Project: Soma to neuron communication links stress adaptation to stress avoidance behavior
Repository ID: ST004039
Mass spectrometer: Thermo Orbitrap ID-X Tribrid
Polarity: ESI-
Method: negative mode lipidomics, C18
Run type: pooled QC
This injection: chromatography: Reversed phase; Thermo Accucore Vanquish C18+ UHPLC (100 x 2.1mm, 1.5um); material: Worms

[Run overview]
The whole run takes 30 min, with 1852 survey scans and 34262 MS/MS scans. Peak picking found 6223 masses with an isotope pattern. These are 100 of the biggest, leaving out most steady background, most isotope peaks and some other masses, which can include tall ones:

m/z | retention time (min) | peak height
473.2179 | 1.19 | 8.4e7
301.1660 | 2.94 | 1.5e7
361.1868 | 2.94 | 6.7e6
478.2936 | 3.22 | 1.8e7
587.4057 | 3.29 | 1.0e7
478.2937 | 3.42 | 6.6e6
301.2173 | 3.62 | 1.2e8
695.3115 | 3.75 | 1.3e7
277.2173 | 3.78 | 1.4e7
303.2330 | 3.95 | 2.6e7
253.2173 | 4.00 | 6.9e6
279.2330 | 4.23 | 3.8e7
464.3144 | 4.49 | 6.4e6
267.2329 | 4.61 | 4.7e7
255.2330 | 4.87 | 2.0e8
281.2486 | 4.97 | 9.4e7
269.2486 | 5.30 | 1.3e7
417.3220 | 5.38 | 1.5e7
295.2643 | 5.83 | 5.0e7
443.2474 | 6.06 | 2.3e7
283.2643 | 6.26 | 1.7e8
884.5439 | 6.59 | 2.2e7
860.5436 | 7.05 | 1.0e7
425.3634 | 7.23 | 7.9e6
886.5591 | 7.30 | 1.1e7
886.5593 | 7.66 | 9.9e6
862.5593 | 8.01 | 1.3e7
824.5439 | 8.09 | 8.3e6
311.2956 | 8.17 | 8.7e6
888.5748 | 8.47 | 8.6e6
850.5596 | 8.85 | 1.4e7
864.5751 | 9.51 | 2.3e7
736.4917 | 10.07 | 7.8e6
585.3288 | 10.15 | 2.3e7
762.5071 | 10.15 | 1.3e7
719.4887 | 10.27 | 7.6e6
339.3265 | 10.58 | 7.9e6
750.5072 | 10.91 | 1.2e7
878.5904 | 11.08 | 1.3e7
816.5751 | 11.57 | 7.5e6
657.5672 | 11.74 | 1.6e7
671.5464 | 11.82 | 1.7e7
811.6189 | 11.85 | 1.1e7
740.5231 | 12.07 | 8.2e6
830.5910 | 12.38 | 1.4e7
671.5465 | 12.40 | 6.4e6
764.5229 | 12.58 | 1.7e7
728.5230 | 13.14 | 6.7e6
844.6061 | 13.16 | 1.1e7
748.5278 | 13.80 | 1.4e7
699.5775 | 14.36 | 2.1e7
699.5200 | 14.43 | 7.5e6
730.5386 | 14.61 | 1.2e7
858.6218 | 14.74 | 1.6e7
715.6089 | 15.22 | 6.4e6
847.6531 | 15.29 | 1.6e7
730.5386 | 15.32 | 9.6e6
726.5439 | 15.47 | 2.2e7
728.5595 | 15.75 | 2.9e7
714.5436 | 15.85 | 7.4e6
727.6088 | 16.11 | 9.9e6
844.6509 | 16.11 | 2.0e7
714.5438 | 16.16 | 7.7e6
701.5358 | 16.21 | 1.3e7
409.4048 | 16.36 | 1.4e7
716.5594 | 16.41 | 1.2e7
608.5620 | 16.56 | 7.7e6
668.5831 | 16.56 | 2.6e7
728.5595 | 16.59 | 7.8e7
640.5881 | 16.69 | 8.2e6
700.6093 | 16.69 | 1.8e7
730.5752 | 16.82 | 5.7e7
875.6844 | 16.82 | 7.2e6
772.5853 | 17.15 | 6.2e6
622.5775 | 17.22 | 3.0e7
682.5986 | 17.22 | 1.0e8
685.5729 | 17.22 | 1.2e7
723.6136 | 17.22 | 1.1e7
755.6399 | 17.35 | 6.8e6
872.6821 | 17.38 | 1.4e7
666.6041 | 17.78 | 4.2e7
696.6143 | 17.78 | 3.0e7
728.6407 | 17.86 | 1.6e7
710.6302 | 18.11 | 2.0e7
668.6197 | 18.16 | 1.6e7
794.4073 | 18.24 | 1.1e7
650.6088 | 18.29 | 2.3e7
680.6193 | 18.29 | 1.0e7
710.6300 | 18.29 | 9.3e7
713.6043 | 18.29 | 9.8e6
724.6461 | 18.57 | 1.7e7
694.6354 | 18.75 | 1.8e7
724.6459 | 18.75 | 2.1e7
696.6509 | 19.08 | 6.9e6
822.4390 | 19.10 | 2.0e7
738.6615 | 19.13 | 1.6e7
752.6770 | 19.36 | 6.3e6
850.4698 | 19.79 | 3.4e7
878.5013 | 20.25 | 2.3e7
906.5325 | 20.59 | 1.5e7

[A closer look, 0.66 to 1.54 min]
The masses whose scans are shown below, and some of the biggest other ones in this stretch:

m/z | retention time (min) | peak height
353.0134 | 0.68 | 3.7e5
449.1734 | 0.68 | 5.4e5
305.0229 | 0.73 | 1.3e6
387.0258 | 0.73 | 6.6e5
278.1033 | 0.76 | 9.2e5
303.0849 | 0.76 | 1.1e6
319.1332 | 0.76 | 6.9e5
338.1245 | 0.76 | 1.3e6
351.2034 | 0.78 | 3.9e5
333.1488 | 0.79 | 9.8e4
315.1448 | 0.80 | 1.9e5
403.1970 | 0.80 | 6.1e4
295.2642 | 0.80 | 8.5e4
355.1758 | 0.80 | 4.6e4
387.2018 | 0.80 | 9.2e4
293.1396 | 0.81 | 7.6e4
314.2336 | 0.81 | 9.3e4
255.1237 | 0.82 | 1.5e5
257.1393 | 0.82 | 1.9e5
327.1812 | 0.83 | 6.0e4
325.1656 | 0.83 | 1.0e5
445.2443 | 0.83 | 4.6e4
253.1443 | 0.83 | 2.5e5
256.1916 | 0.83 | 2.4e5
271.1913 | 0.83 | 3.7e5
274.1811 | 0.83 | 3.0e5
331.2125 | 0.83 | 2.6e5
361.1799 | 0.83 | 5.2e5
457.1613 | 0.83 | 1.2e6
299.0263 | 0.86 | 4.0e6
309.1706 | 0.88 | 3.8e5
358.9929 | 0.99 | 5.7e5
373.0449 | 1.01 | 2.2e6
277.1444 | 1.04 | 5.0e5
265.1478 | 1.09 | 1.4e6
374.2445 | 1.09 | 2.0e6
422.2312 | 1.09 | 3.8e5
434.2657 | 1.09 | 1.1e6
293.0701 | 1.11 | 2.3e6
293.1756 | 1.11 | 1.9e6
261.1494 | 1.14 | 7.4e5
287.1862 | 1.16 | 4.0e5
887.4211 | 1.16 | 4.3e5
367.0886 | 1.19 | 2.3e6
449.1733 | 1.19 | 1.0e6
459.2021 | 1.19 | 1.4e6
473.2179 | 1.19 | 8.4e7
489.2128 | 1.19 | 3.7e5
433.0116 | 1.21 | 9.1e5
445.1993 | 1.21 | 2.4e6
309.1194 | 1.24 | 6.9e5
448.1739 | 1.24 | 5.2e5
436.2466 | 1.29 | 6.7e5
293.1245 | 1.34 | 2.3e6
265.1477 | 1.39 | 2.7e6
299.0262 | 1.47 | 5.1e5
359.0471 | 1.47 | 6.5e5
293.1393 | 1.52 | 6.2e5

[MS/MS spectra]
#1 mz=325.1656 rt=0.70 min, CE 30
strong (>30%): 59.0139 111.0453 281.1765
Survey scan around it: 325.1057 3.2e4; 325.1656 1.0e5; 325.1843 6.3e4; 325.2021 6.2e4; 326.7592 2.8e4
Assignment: The ion is C17H25O6-. Confidence 0.93.
Peaks: m/z 59.0139 C2H3O2-; m/z 111.0453 C6H7O2-; m/z 281.1765 C16H25O4- loss of CO2

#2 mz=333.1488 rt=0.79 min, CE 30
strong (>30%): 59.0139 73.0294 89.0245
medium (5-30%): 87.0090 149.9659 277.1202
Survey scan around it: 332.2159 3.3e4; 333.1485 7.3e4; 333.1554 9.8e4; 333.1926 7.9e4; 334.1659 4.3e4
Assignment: C14H25N2O5S-; most likely C14H26N2O5S as [M-H]-. No structure assigned. This scan alone may not settle the call. Confidence 0.92. The spectrum may be mixed.
Candidates for C14H26N2O5S [M-H]-, with the chance of each: CCC(=O)OCC(C)(C)C(O)C(=O)NCCC(=O)NCCS (0.35); other (0.65)
Peaks: m/z 59.0139 C2H3O2-; m/z 73.0294 C3H5O2-; m/z 87.0090 C3H3O3-; m/z 89.0245 C3H5O3-

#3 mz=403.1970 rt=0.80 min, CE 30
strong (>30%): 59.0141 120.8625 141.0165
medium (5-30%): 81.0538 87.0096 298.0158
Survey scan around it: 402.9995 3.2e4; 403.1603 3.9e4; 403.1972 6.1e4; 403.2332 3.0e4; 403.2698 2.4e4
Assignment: Best ion formula, uncertain: C19H31O9-. This scan alone may not settle the call. Much of the strong signal is not assigned to this ion. The spectrum may be mixed.

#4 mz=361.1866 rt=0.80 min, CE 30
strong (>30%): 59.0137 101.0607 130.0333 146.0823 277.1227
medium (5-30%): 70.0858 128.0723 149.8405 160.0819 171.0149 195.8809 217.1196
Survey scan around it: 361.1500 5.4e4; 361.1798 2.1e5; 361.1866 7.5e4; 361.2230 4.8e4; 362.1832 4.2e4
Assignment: Likely magnesium adduct ion: MgC16H32NO4Cl-. Confidence 0.51. The spectrum may be mixed.

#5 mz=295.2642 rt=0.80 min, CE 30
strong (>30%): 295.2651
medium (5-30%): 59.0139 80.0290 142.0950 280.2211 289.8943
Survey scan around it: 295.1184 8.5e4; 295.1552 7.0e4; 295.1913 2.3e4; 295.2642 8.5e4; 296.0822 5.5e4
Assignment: Best ion formula, uncertain: C19H35O2-. This scan alone may not settle the call. The spectrum may be mixed.

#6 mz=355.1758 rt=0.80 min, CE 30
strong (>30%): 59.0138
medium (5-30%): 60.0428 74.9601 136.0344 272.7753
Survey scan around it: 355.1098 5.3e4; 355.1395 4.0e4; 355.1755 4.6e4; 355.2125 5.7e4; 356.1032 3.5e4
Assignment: Best ion formula, uncertain: C18H27O7-. The spectrum may be mixed.

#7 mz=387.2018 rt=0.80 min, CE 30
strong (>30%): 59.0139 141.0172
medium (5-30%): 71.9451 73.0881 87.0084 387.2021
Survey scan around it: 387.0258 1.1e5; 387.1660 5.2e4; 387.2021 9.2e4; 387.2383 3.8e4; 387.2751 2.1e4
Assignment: Best ion formula, uncertain: C19H31O8-. The spectrum may be mixed.

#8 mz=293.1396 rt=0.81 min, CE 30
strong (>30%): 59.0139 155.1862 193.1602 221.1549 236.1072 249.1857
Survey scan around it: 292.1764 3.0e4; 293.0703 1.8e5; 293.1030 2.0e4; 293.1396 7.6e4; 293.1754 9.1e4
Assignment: Best ion formula, uncertain: C16H21O5-. Confidence 0.68. The spectrum may be mixed.
Peaks: m/z 59.0139 C2H3O2-; m/z 193.1602 C13H21O- loss of C3O4; m/z 221.1549 C14H21O2- loss of C2O3

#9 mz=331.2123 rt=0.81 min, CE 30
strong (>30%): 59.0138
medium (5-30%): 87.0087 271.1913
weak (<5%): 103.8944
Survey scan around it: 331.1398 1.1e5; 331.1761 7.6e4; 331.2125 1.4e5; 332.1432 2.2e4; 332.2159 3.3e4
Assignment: The ion is C17H31O6-. Confidence 0.91.
Peaks: m/z 59.0138 C2H3O2-; m/z 87.0087 C3H3O3-; m/z 271.1913 C15H27O4- loss of C2H4O2

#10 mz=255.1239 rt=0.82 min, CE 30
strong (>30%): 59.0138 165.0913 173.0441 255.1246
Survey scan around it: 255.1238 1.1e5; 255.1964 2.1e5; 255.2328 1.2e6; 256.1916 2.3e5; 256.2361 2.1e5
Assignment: Best ion formula, uncertain: C13H19O5-. Confidence 0.68. The spectrum may be mixed.
Peaks: m/z 59.0138 C2H3O2- loss of C11H16O3; m/z 165.0913 C10H13O2- loss of C3H6O3; m/z 255.1246 C13H19O5- (precursor)

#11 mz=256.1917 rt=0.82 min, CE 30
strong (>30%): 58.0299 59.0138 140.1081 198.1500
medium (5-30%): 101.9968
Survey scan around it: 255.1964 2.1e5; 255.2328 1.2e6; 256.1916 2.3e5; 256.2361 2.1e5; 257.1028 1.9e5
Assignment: The ion is C14H26NO3-. Confidence 0.91.
Peaks: m/z 58.0299 C2H4NO- loss of C12H22O2; m/z 59.0138 C2H3O2- loss of C12H23NO; m/z 140.1081 C8H14NO- loss of C6H12O2; m/z 198.1500 C11H20NO2- loss of C3H6O

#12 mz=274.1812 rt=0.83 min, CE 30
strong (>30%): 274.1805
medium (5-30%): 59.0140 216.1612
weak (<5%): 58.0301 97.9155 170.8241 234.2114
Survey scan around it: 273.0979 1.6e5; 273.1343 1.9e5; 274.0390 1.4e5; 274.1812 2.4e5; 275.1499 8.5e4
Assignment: Best ion formula, uncertain: C17H24NO2-. This scan alone may not settle the call. Confidence 0.88. The spectrum may be mixed.
Peaks: m/z 58.0301 C2H4NO-; m/z 59.0140 C2H3O2-; m/z 274.1805 C17H24NO2- (precursor)

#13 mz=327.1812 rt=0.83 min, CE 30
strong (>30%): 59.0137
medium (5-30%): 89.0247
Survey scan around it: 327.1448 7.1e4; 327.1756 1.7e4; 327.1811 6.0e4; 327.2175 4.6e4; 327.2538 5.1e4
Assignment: The ion is C17H27O6-. This scan alone may not settle the call. Confidence 0.91. The spectrum may be mixed.
Peaks: m/z 59.0137 C2H3O2-; m/z 89.0247 C3H5O3-

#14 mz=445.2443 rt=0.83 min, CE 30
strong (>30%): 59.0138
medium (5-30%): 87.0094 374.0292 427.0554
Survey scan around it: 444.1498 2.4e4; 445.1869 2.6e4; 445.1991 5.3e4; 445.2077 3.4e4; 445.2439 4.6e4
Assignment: Best ion formula, uncertain: C22H37O9-. Another ion of the same compound would help confirm this. Confidence 0.89. The spectrum may be mixed.
Peaks: m/z 59.0138 C2H3O2-; m/z 87.0094 C3H3O3-

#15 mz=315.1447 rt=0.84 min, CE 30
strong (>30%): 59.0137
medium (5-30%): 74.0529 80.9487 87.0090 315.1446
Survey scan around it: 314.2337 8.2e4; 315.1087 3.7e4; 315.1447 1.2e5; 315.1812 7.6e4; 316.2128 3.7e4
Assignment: The ion is C15H23O7-. This scan alone may not settle the call. Confidence 0.91. The spectrum may be mixed.
Peaks: m/z 59.0137 C2H3O2-; m/z 87.0090 C3H3O3-; m/z 315.1446 C15H23O7- (precursor)

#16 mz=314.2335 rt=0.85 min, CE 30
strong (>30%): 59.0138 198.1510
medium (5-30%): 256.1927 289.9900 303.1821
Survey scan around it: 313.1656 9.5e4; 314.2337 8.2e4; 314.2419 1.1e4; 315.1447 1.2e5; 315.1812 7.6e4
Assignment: The ion is C17H32NO4-. Confidence 0.97.
Peaks: m/z 59.0138 C2H3O2-; m/z 256.1927 C14H26NO3- loss of C3H6O

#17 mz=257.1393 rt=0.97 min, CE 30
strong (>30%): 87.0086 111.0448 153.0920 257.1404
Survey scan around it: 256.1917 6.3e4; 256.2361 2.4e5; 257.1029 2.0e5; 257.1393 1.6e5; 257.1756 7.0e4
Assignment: The ion is C13H21O5-. Confidence 0.97.
Peaks: m/z 87.0086 C3H3O3- loss of C10H18O2; m/z 111.0448 C6H7O2- loss of C7H14O3; m/z 153.0920 C9H13O2- loss of C4H8O3; m/z 257.1404 C13H21O5- (precursor)

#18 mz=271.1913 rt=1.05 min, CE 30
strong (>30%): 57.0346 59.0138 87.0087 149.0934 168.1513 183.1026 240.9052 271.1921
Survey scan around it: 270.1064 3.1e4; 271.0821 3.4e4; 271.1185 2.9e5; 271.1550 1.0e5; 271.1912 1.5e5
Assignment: The ion is C15H27O4-. Confidence 0.97.
Peaks: m/z 57.0346 C3H5O-; m/z 59.0138 C2H3O2-; m/z 87.0087 C3H3O3- loss of C12H24O; m/z 183.1026 C10H15O3- loss of C5H12O; m/z 271.1921 C15H27O4- (precursor)

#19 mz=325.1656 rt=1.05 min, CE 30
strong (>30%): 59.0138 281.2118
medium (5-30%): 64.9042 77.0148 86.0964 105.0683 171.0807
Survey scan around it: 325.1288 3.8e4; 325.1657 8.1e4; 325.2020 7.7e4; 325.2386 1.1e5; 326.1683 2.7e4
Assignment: Best ion formula, uncertain: C17H25O6-. This scan alone may not settle the call. The spectrum may be mixed.

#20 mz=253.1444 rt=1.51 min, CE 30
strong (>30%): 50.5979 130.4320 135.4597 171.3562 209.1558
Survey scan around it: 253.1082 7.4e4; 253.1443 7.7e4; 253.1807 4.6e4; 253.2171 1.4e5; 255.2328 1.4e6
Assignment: The ion is C14H21O4-. This scan alone may not settle the call. The spectrum may be mixed.

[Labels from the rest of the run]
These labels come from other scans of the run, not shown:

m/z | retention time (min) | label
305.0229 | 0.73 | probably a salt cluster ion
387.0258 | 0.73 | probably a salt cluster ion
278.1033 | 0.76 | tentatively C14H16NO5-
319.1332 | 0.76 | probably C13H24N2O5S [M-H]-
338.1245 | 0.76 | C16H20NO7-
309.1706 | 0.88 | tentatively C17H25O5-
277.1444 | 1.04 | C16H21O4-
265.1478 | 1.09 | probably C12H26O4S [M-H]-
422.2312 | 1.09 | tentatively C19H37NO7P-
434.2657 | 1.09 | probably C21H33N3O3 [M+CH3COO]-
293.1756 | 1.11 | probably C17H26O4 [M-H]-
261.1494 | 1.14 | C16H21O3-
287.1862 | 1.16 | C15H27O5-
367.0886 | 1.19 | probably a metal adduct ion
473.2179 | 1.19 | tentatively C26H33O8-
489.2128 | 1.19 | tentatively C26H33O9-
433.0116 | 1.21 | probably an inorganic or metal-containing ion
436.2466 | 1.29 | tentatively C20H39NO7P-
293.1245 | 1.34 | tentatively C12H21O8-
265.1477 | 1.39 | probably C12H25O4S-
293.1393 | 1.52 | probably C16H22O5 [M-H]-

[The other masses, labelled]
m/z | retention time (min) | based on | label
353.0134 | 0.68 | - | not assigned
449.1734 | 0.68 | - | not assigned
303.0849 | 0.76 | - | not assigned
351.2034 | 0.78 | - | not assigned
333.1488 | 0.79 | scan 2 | probably C14H26N2O5S [M-H]- (the spectrum may be mixed)
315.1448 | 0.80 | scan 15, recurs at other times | probably C15H23O7- (the spectrum may be mixed) (perhaps background, or a peak's tail)
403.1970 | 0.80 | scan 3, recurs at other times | tentatively C19H31O9- (the spectrum may be mixed) (perhaps background, or a peak's tail)
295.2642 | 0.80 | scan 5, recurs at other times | tentatively C19H35O2- (the spectrum may be mixed) (perhaps background, or a peak's tail)
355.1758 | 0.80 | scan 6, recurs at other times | tentatively C18H27O7- (the spectrum may be mixed) (perhaps background, or a peak's tail)
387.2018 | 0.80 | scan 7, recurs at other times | tentatively C19H31O8- (the spectrum may be mixed) (perhaps background, or a peak's tail)
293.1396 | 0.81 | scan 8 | tentatively C16H21O5- (the spectrum may be mixed)
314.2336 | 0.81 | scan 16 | C17H32NO4-
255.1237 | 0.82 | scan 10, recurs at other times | tentatively C13H19O5- (the spectrum may be mixed) (perhaps background, or a peak's tail)
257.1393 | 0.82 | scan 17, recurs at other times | C13H21O5- (perhaps background, or a peak's tail)
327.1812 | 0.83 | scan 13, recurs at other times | probably C17H27O6- (the spectrum may be mixed) (perhaps background, or a peak's tail)
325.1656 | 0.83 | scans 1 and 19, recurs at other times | C17H25O6- (perhaps background, or a peak's tail)
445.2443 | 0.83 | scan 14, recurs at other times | tentatively C22H37O9- (the spectrum may be mixed) (perhaps background, or a peak's tail)
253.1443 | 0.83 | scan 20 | probably C14H21O4- (the spectrum may be mixed)
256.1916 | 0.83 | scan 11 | C14H26NO3-
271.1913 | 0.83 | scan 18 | C15H27O4-
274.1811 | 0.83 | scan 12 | tentatively C17H24NO2- (the spectrum may be mixed)
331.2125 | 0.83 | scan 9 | C17H31O6-
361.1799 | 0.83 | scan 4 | probably a magnesium adduct ion
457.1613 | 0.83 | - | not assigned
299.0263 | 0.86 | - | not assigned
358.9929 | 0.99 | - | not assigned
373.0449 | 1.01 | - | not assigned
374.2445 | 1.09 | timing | probably [M-H]- of the molecule that gives 434.2657 (C21H33N3O3)
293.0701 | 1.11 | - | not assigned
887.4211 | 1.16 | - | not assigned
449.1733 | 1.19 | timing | probably [M+Cl]- of the molecule that gives 473.2179 (tentatively C24H30O6)
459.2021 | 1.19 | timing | probably [M+HCOO]- of the molecule that gives 473.2179 (tentatively C24H30O6)
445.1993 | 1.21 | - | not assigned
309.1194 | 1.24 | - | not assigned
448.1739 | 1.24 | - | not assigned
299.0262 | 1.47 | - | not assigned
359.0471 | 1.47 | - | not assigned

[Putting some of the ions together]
- At 1.09 min, 2 masses probably come from one molecule, C21H33N3O3: 434.2657 [M+CH3COO]- and 374.2445 [M-H]-.
- At 1.19 min, 3 masses probably come from one molecule, C24H30O6: 473.2179 [M+CH3COO]-, 459.2021 [M+HCOO]- and 449.1733 [M+Cl]-.